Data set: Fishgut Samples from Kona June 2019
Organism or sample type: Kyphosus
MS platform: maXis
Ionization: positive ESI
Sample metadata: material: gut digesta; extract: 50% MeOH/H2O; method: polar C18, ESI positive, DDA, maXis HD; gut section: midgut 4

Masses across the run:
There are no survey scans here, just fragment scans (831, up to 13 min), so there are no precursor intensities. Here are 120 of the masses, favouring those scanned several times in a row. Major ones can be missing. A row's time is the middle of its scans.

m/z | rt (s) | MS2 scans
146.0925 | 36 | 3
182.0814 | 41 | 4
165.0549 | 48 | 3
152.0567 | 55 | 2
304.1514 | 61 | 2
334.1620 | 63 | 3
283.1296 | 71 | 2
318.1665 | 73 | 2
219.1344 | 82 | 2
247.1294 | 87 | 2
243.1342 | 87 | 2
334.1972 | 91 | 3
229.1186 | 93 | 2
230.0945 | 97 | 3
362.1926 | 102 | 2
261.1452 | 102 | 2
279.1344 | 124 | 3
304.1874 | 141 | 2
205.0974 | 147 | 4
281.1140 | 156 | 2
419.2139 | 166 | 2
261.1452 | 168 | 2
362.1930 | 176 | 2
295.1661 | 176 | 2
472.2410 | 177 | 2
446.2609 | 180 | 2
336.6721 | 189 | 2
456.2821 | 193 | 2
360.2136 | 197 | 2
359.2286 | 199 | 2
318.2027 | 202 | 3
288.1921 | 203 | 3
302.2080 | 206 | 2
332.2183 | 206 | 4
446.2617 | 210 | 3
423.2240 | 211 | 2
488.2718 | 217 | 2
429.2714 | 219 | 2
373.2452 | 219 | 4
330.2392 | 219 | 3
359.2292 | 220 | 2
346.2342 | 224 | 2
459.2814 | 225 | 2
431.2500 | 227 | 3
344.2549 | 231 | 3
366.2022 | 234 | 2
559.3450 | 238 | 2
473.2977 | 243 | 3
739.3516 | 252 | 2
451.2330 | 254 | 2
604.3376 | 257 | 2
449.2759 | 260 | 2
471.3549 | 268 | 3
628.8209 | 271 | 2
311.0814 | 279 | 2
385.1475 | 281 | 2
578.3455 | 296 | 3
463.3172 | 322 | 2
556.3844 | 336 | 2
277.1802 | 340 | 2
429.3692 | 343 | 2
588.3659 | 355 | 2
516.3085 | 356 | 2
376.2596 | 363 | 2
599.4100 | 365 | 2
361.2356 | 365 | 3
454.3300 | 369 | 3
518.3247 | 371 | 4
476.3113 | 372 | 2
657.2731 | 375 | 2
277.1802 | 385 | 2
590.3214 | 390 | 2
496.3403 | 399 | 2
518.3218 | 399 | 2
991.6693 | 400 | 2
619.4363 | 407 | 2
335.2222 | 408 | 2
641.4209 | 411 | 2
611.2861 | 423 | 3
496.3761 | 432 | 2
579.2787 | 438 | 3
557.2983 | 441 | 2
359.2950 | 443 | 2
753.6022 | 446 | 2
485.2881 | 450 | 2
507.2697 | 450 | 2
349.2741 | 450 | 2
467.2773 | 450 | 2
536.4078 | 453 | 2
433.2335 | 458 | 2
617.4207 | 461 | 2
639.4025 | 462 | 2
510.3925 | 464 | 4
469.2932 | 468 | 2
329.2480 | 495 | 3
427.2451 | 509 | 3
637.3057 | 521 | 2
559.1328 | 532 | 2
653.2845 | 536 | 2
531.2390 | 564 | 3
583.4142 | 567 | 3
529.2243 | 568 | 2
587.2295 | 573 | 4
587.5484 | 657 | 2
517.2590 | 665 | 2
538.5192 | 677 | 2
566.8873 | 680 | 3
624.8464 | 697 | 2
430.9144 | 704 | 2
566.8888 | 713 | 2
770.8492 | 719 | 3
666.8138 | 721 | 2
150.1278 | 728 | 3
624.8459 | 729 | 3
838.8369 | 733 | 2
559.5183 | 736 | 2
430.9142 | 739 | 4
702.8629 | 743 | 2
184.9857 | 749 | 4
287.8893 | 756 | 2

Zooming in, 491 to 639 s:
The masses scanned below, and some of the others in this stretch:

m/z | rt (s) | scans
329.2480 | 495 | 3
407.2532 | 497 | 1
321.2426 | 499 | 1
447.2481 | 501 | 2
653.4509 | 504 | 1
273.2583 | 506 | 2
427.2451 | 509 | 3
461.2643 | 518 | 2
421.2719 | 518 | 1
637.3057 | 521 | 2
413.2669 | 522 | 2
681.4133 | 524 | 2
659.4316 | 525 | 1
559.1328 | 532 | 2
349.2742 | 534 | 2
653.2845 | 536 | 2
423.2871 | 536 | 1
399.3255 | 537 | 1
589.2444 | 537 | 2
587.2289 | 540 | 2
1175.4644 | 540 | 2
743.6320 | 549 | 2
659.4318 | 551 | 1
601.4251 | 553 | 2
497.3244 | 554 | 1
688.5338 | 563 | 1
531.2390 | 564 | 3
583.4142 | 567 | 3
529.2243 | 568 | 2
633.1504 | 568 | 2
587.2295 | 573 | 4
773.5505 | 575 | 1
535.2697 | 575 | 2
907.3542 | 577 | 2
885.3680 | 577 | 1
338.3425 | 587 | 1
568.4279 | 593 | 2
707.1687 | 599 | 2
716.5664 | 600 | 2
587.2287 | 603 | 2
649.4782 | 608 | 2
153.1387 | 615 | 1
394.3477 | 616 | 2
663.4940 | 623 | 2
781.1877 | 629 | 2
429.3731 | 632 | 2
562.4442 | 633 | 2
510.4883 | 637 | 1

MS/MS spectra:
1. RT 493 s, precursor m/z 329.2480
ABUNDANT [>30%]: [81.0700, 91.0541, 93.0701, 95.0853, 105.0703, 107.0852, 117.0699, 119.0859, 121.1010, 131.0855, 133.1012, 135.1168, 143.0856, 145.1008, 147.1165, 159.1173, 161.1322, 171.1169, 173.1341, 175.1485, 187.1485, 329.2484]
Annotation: FA 22:6, C22H32O2, [M+H]+ (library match). (fatty acid).
Peak formulas, by exact mass:
329.2484 = C22H33O2+ (precursor)
187.1485 = C14H19+
175.1485 = C13H19+
171.1169 = C13H15+
161.1322 = C12H17+
159.1173 = C12H15+
147.1165 = C11H15+
145.1008 = C11H13+
143.0856 = C11H11+
135.1168 = C10H15+
133.1012 = C10H13+
131.0855 = C10H11+
121.1010 = C9H13+
119.0859 = C9H11+
117.0699 = C9H9+
107.0852 = C8H11+
105.0703 = C8H9+
95.0853 = C7H11+
93.0701 = C7H9+
91.0541 = C7H7+
81.0700 = C6H9+

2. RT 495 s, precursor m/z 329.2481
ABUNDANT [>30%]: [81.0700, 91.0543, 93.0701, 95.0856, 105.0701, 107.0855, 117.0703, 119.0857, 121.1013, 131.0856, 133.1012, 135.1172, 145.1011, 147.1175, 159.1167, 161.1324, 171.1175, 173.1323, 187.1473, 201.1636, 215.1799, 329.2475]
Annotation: [M+H]+ of FA 22:6, C22H32O2; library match, given at the level the spectrum supports. The chain is known only by its carbons and double bonds. (fatty acid).
Peak formulas, by exact mass:
329.2475 = C22H33O2+ (precursor)
215.1799 = C16H23+
201.1636 = C15H21+
187.1473 = C14H19+
173.1323 = C13H17+
171.1175 = C13H15+
161.1324 = C12H17+
159.1167 = C12H15+
147.1175 = C11H15+
145.1011 = C11H13+
135.1172 = C10H15+
133.1012 = C10H13+
131.0856 = C10H11+
121.1013 = C9H13+
119.0857 = C9H11+
117.0703 = C9H9+
107.0855 = C8H11+
105.0701 = C8H9+
95.0856 = C7H11+
93.0701 = C7H9+
91.0543 = C7H7+
81.0700 = C6H9+

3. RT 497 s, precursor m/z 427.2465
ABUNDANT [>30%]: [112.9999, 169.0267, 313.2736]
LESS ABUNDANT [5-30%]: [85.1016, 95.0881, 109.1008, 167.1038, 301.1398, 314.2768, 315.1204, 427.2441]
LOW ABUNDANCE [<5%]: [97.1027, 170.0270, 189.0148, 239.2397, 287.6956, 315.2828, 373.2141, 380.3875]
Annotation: Fragments with one fitting formula: 109.1008 C8H13+, 85.1016 C6H13+.

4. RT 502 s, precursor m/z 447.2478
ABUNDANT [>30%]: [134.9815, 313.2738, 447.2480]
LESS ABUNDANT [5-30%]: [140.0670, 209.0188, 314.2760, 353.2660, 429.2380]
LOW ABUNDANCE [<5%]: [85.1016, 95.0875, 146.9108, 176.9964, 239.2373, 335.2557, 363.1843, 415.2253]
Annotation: Tentatively CCCCCCCCCCCCCCCC(=O)OCC(O)COP(=O)(O)OC or a related isomer (C20H41O7P, [M+Na]+). (p = 0.61). Class: Glycerophospholipids.
Peak formulas, by exact mass:
447.2480 = C20H41NaO7P+ (precursor)
429.2380 = C20H39NaO6P+
353.2660 = C19H38NaO4+
335.2557 = C19H36NaO3+
313.2738 = C19H37O3+
239.2373 = C16H31O+
209.0188 = C4H11NaO6P+
134.9815 = CH5NaO4P+
85.1016 = C6H13+

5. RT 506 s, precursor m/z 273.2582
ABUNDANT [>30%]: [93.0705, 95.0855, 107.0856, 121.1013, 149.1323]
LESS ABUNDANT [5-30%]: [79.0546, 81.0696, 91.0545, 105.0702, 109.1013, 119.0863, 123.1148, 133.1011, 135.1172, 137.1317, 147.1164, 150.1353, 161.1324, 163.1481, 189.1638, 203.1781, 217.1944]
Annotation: The ion is C20H33+. (p = 1.00).
Peak formulas, by exact mass:
217.1944 = C16H25+
189.1638 = C14H21+
163.1481 = C12H19+
161.1324 = C12H17+
149.1323 = C11H17+
147.1164 = C11H15+
137.1317 = C10H17+
135.1172 = C10H15+
133.1011 = C10H13+
121.1013 = C9H13+
119.0863 = C9H11+
109.1013 = C8H13+
107.0856 = C8H11+
105.0702 = C8H9+
95.0855 = C7H11+
93.0705 = C7H9+
91.0545 = C7H7+
81.0696 = C6H9+
79.0546 = C6H7+

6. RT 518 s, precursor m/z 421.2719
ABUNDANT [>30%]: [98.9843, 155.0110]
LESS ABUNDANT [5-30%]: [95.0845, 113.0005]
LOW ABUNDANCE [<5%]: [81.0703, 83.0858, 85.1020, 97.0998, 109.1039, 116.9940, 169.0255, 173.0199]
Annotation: Likely formula C21H41O6P ([M+H]+, ion C21H42O6P+). (p = 0.74).
Peak formulas, by exact mass:
155.0110 = C3H8O5P+
113.0005 = CH6O4P+
98.9843 = H4O4P+
81.0703 = C6H9+

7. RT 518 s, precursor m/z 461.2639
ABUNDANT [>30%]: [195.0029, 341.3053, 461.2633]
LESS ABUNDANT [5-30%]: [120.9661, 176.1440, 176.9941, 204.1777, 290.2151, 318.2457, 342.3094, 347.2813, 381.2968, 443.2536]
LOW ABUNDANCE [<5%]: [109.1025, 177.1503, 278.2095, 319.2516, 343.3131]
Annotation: The ion is C21H43NaO7P+.

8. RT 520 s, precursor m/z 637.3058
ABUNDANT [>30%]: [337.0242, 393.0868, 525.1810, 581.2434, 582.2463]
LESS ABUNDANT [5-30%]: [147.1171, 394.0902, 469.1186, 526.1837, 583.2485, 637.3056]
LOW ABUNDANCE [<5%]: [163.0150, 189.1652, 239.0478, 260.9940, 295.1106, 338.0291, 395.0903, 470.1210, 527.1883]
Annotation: Ion formula probably C33H51O8P2+. (p = 0.58).
Possible structures for C33H50O8P2 [M+H]+ (probability):
0.47 CC(C)(C)c1ccc(OP2(=O)OCC3(CO2)COP(=O)(Oc2ccc(C(C)(C)C)cc2C(C)(C)C)OC3)c(C(C)(C)C)c1
0.53 none of these
Peak formulas, by exact mass:
637.3056 = C33H51O8P2+ (precursor)
581.2434 = C29H43O8P2+
525.1810 = C25H35O8P2+
469.1186 = C21H27O8P2+
393.0868 = C15H23O8P2+
337.0242 = C11H15O8P2+
239.0478 = C11H12O4P+
147.1171 = C11H15+

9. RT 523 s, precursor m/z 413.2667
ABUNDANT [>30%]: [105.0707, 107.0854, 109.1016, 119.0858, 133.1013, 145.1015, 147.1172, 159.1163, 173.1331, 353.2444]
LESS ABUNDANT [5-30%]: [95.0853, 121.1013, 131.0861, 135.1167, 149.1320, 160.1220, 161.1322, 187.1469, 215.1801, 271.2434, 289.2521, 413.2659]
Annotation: Likely formula C24H38O4 ([M+Na]+, ion C24H38NaO4+). (p = 0.89).
Peak formulas, by exact mass:
413.2659 = C24H38NaO4+ (precursor)
353.2444 = C22H34NaO2+
289.2521 = C20H33O+
215.1801 = C16H23+
173.1331 = C13H17+
161.1322 = C12H17+
159.1163 = C12H15+
149.1320 = C11H17+
147.1172 = C11H15+
145.1015 = C11H13+
135.1167 = C10H15+
133.1013 = C10H13+
131.0861 = C10H11+
121.1013 = C9H13+
119.0858 = C9H11+
109.1016 = C8H13+
107.0854 = C8H11+
105.0707 = C8H9+
95.0853 = C7H11+

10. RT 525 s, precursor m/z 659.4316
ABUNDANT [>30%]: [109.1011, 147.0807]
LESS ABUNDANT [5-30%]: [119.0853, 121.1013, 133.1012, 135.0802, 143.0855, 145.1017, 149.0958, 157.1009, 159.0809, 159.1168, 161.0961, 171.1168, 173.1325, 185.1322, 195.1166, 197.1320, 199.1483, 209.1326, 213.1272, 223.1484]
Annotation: Fucoxanthin, C42H58O6, [M+H]+, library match (level 2). SMILES CC(C=CC=C(C)C(=O)CC12OC1(C)CC(O)CC2(C)C)=CC=CC=C(C)C=CC=C(C)C=C=C1C(C)(C)CC(OC(C)=O)CC1(C)O. Class: Prenol lipids.
Peak formulas, by exact mass:
223.1484 = C17H19+
213.1272 = C15H17O+
209.1326 = C16H17+
199.1483 = C15H19+
197.1320 = C15H17+
195.1166 = C15H15+
185.1322 = C14H17+
173.1325 = C13H17+
171.1168 = C13H15+
161.0961 = C11H13O+
159.1168 = C12H15+
159.0809 = C11H11O+
157.1009 = C12H13+
149.0958 = C10H13O+
147.0807 = C10H11O+
145.1017 = C11H13+
143.0855 = C11H11+
135.0802 = C9H11O+
133.1012 = C10H13+
121.1013 = C9H13+
119.0853 = C9H11+
109.1011 = C8H13+

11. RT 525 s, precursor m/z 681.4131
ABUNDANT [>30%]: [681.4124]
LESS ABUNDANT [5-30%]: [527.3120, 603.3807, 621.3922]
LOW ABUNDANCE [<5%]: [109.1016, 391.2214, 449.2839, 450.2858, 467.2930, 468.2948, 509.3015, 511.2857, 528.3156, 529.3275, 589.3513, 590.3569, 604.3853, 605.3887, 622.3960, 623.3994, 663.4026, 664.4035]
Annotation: Appears at about the same time as scan 10, and the two masses fit one molecule, C42H58O6, as [M+H]+ there and [M+Na]+ here. [M+Na]+ of C42H58O6, probably Fucoxanthin, CC(=O)OC1CC(C)(C)C(=C=CC(C)=CC=CC(C)=CC=CC=C(C)C=CC=C(C)C(=O)CC23OC2(C)CC(O)CC3(C)C)C(C)(O)C1. (p = 0.81). Class: Prenol lipids.
Possible structures for C42H58O6 [M+Na]+ (probability):
0.81 Fucoxanthin, CC(=O)OC1CC(C)(C)C(=C=CC(C)=CC=CC(C)=CC=CC=C(C)C=CC=C(C)C(=O)CC23OC2(C)CC(O)CC3(C)C)C(C)(O)C1
0.03 CC(=O)OC1CC(C)(C)C2(C=CC(C)=CC=CC(C)=CC=CC=C(C)C=CC=C(C)C(=O)CC34OC3(C)CC(O)CC4(C)C)OC2(C)C1
0.16 none of these
Peak formulas, by exact mass:
681.4124 = C42H58NaO6+ (precursor)
663.4026 = C42H56NaO5+
621.3922 = C40H54NaO4+
603.3807 = C40H52NaO3+
529.3275 = C33H46NaO4+
527.3120 = C33H44NaO4+
511.2857 = C34H39O4+
509.3015 = C33H42NaO3+
449.2839 = C33H37O+
109.1016 = C8H13+

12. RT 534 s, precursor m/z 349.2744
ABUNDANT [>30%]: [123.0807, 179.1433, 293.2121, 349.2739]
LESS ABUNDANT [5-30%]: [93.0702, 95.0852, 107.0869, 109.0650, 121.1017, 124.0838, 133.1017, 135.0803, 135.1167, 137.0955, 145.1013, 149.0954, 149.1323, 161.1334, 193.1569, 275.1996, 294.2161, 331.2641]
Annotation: The ion is C22H37O3+. (p = 0.99).
Peak formulas, by exact mass:
349.2739 = C22H37O3+ (precursor)
331.2641 = C22H35O2+
293.2121 = C18H29O3+
275.1996 = C18H27O2+
179.1433 = C12H19O+
161.1334 = C12H17+
149.1323 = C11H17+
149.0954 = C10H13O+
145.1013 = C11H13+
137.0955 = C9H13O+
135.1167 = C10H15+
135.0803 = C9H11O+
133.1017 = C10H13+
123.0807 = C8H11O+
121.1017 = C9H13+
109.0650 = C7H9O+
95.0852 = C7H11+
93.0702 = C7H9+

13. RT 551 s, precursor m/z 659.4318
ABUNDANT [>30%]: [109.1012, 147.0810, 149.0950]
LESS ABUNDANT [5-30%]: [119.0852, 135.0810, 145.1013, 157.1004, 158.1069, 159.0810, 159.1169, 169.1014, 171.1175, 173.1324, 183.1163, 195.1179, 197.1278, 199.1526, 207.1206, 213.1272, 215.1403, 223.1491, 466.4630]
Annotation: [M+H]+ of C42H58O6, probably Fucoxanthin, CC(=O)OC1CC(C)(C)C(=C=CC(C)=CC=CC(C)=CC=CC=C(C)C=CC=C(C)C(=O)CC23OC2(C)CC(O)CC3(C)C)C(C)(O)C1. (p = 0.83). Class: Prenol lipids.
Possible structures for C42H58O6 [M+H]+ (probability):
0.83 Fucoxanthin, CC(=O)OC1CC(C)(C)C(=C=CC(C)=CC=CC(C)=CC=CC=C(C)C=CC=C(C)C(=O)CC23OC2(C)CC(O)CC3(C)C)C(C)(O)C1
0.17 none of these
Peak formulas, by exact mass:
223.1491 = C17H19+
213.1272 = C15H17O+
195.1179 = C15H15+
183.1163 = C14H15+
173.1324 = C13H17+
171.1175 = C13H15+
169.1014 = C13H13+
159.1169 = C12H15+
159.0810 = C11H11O+
157.1004 = C12H13+
147.0810 = C10H11O+
145.1013 = C11H13+
135.0810 = C9H11O+
119.0852 = C9H11+
109.1012 = C8H13+

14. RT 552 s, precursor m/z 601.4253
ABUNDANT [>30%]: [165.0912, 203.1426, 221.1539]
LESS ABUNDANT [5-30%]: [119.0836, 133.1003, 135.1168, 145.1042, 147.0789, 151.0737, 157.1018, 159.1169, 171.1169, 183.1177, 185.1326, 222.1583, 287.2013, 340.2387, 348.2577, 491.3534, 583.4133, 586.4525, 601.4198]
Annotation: The ion is C40H57O4+. (p = 1.00). Class: Prenol lipids.
Peak formulas, by exact mass:
601.4198 = C40H57O4+ (precursor)
583.4133 = C40H55O3+
491.3534 = C33H47O3+
287.2013 = C19H27O2+
221.1539 = C14H21O2+
203.1426 = C14H19O+
185.1326 = C14H17+
183.1177 = C14H15+
171.1169 = C13H15+
165.0912 = C10H13O2+
159.1169 = C12H15+
157.1018 = C12H13+
135.1168 = C10H15+
133.1003 = C10H13+

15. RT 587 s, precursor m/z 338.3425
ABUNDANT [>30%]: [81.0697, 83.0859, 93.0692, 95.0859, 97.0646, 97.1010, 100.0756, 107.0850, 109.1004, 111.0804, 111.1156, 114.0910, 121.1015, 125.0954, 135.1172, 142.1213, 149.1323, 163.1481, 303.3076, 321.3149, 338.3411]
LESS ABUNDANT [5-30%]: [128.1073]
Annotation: Likely formula C22H43NO ([M+H]+, ion C22H44NO+). (p = 0.97). Class: Fatty Acyls.
Peak formulas, by exact mass:
338.3411 = C22H44NO+ (precursor)
321.3149 = C22H41O+
163.1481 = C12H19+
149.1323 = C11H17+
135.1172 = C10H15+
128.1073 = C7H14NO+
125.0954 = C8H13O+
121.1015 = C9H13+
114.0910 = C6H12NO+
111.0804 = C7H11O+
109.1004 = C8H13+
107.0850 = C8H11+
100.0756 = C5H10NO+
97.1010 = C7H13+
97.0646 = C6H9O+
95.0859 = C7H11+
93.0692 = C7H9+
83.0859 = C6H11+
81.0697 = C6H9+

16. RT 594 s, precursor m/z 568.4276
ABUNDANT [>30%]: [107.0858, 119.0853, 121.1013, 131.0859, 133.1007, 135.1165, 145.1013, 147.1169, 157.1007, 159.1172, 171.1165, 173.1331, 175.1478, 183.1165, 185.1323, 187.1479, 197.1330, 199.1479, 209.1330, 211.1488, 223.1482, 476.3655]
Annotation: Fragments with one fitting formula: 173.1331 C13H17+, 171.1165 C13H15+, 159.1172 C12H15+, 157.1007 C12H13+, 147.1169 C11H15+, 145.1013 C11H13+, 135.1165 C10H15+, 133.1007 C10H13+, 131.0859 C10H11+, 121.1013 C9H13+, 119.0853 C9H11+, 107.0858 C8H11+. Candidate ion formulas, none certain: C38H54N3O+ 0.10.

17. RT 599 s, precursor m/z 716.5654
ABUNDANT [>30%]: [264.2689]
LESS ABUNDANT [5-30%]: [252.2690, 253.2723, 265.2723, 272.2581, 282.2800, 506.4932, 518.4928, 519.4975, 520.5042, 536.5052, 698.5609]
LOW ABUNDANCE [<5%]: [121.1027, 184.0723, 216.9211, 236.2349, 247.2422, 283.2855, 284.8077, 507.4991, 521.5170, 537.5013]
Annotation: Probably HexCer 34:1;O3, C40H77NO9, as [M+H]+. (p = 0.71).
Peak formulas, by exact mass:
537.5013 = C38H65O+
536.5052 = C34H66NO3+
518.4928 = C34H64NO2+
506.4932 = C33H64NO2+
282.2800 = C18H36NO+
272.2581 = C16H34NO2+
264.2689 = C18H34N+
252.2690 = C17H34N+

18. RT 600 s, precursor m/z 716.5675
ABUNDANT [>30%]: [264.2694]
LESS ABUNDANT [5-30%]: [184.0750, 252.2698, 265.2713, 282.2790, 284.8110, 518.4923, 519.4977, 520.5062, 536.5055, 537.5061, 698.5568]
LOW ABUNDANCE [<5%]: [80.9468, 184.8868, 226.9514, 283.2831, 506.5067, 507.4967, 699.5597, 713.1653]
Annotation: Likely formula C40H77NO9 ([M+H]+, ion C40H78NO9+). (p = 0.98). Class: Sphingolipids.
Peak formulas, by exact mass:
698.5568 = C40H76NO8+
536.5055 = C34H66NO3+
518.4923 = C34H64NO2+
282.2790 = C18H36NO+
264.2694 = C18H34N+
184.0750 = C12H10NO+

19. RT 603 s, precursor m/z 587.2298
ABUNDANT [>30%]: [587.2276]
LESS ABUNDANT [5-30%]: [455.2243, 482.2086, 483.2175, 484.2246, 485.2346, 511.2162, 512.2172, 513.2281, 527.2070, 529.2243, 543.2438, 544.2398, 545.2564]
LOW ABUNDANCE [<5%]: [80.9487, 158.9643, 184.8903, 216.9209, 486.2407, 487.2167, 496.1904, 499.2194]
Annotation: Precursor loses C2H4O2 to 527.2070, C2H2O3 to 513.2281.

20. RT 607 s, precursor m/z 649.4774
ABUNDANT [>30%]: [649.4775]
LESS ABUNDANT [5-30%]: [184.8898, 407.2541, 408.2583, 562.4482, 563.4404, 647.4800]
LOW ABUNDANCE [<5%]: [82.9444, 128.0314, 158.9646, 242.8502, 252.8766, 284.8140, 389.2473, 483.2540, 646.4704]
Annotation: The ion is C35H66N2NaO7+. A better scan would help confirm this.

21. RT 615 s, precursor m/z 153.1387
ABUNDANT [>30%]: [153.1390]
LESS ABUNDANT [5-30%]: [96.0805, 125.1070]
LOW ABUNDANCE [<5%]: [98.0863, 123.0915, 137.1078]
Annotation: The ion is C9H17N2+. (p = 1.00). Class: Azepanes.
Peak formulas, by exact mass:
153.1390 = C9H17N2+ (precursor)
137.1078 = C8H13N2+
125.1070 = C7H13N2+
123.0915 = C7H11N2+
96.0805 = C6H10N+

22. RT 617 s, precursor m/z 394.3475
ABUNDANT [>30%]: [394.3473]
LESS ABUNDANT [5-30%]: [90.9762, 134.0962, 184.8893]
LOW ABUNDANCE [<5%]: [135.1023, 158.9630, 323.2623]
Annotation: Tentatively DODPA, CC(C)(C)CC(C)(C)c1ccc(Nc2ccc(C(C)(C)CC(C)(C)C)cc2)cc1 or a related isomer (C28H43N, [M+H]+).

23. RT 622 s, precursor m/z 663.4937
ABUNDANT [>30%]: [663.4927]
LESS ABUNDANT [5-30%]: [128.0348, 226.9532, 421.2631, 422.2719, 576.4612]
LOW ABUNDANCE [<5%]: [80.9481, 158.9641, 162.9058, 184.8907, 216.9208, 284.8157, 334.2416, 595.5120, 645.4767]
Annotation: The ion is C36H68N2NaO7+. A better scan would help confirm this.

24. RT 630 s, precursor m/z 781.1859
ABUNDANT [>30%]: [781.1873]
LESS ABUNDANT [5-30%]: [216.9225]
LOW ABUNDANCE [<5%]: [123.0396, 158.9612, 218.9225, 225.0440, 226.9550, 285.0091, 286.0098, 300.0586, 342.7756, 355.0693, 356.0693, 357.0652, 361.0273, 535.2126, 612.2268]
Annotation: Reads as siloxane background ion. A better scan would help confirm this. (p = 0.93)

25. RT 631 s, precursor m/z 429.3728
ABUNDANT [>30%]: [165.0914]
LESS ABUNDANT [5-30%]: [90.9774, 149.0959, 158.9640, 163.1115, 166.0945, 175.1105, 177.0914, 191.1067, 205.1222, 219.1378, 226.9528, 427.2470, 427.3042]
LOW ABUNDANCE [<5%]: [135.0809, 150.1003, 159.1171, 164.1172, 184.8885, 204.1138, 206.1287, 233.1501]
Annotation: The ion is C29H49O2+. (p = 0.98). Class: Prenol lipids.
Possible structures for C29H48O2 [M+H]+ (probability):
0.26 Cc1c(C)c2c(c(C)c1O)CCC(C)(C=CCC(C)CCCC(C)CCCC(C)C)O2
0.74 none of these
Peak formulas, by exact mass:
219.1378 = C14H19O2+
205.1222 = C13H17O2+
191.1067 = C12H15O2+
177.0914 = C11H13O2+
165.0914 = C10H13O2+
163.1115 = C11H15O+
149.0959 = C10H13O+

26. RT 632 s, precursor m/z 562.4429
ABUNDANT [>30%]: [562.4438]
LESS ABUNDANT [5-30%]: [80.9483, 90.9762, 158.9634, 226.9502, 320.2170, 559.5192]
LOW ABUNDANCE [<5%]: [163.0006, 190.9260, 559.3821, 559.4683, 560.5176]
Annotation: Ion formula probably C32H61NNaO5+.

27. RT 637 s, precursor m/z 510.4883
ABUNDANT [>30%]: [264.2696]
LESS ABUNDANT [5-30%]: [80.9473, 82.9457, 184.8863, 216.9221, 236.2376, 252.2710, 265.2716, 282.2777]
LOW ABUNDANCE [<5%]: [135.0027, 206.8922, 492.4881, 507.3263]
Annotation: [M+H]+ of Cer 18:1;O2/14:0, C32H63NO3 (rule-based lipid annotation). Double-bond positions are not determined.
Peak formulas, by exact mass:
264.2696 = C18H34N+
236.2376 = C16H30N+

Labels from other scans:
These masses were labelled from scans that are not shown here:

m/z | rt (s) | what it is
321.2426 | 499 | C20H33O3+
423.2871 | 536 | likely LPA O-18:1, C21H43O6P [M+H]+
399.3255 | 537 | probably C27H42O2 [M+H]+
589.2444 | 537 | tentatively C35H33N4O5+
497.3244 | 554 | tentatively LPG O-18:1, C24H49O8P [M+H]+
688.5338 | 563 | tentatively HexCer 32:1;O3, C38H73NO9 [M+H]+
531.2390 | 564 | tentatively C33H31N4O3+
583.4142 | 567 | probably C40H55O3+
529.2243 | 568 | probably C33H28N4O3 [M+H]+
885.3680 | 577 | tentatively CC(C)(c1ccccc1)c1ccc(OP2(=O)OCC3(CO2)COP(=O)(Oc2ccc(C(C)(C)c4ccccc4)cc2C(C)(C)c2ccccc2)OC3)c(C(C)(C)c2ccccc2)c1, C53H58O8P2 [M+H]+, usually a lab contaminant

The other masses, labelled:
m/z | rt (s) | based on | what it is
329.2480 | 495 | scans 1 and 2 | putatively FA 22:6, C22H32O2 [M+H]+
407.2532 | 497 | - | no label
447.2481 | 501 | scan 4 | tentatively CCCCCCCCCCCCCCCC(=O)OCC(O)COP(=O)(O)OC or an isomer, C20H41O7P [M+Na]+
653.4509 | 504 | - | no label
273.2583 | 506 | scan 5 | C20H33+
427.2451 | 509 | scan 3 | no label
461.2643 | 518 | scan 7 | probably C21H43NaO7P+
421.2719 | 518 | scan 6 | probably C21H41O6P [M+H]+
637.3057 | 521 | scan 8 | tentatively C33H51O8P2+
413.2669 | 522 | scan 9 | probably C24H38O4 [M+Na]+
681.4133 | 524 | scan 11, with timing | probably [M+Na]+ of the molecule that gives 659.4316 (putatively Fucoxanthin)
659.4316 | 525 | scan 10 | putatively Fucoxanthin, C42H58O6 [M+H]+
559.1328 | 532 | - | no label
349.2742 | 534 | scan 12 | C22H37O3+
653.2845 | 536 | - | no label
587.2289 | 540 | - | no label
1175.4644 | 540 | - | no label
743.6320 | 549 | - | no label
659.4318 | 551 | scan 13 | likely Fucoxanthin, C42H58O6 [M+H]+
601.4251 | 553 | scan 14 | C40H57O4+
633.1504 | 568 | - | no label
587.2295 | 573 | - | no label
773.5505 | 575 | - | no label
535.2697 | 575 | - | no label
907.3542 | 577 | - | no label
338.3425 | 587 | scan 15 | probably C22H43NO [M+H]+
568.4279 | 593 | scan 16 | no label
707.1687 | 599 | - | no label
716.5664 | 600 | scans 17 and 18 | likely HexCer 34:1;O3, C40H77NO9 [M+H]+
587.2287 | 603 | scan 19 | no label
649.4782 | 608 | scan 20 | probably C35H66N2NaO7+
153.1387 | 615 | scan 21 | C9H17N2+
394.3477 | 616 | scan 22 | tentatively DODPA or an isomer, C28H43N [M+H]+, usually a lab contaminant
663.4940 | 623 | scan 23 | probably C36H68N2NaO7+
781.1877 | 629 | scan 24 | probably a siloxane background ion
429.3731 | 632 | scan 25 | C29H49O2+
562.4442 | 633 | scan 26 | tentatively C32H61NNaO5+
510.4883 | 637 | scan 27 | Cer 18:1;O2/14:0, C32H63NO3 [M+H]+

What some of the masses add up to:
- At 525 s, 2 masses probably come from one molecule, putatively Fucoxanthin (C42H58O6): 659.4316 [M+H]+ and 681.4133 [M+Na]+.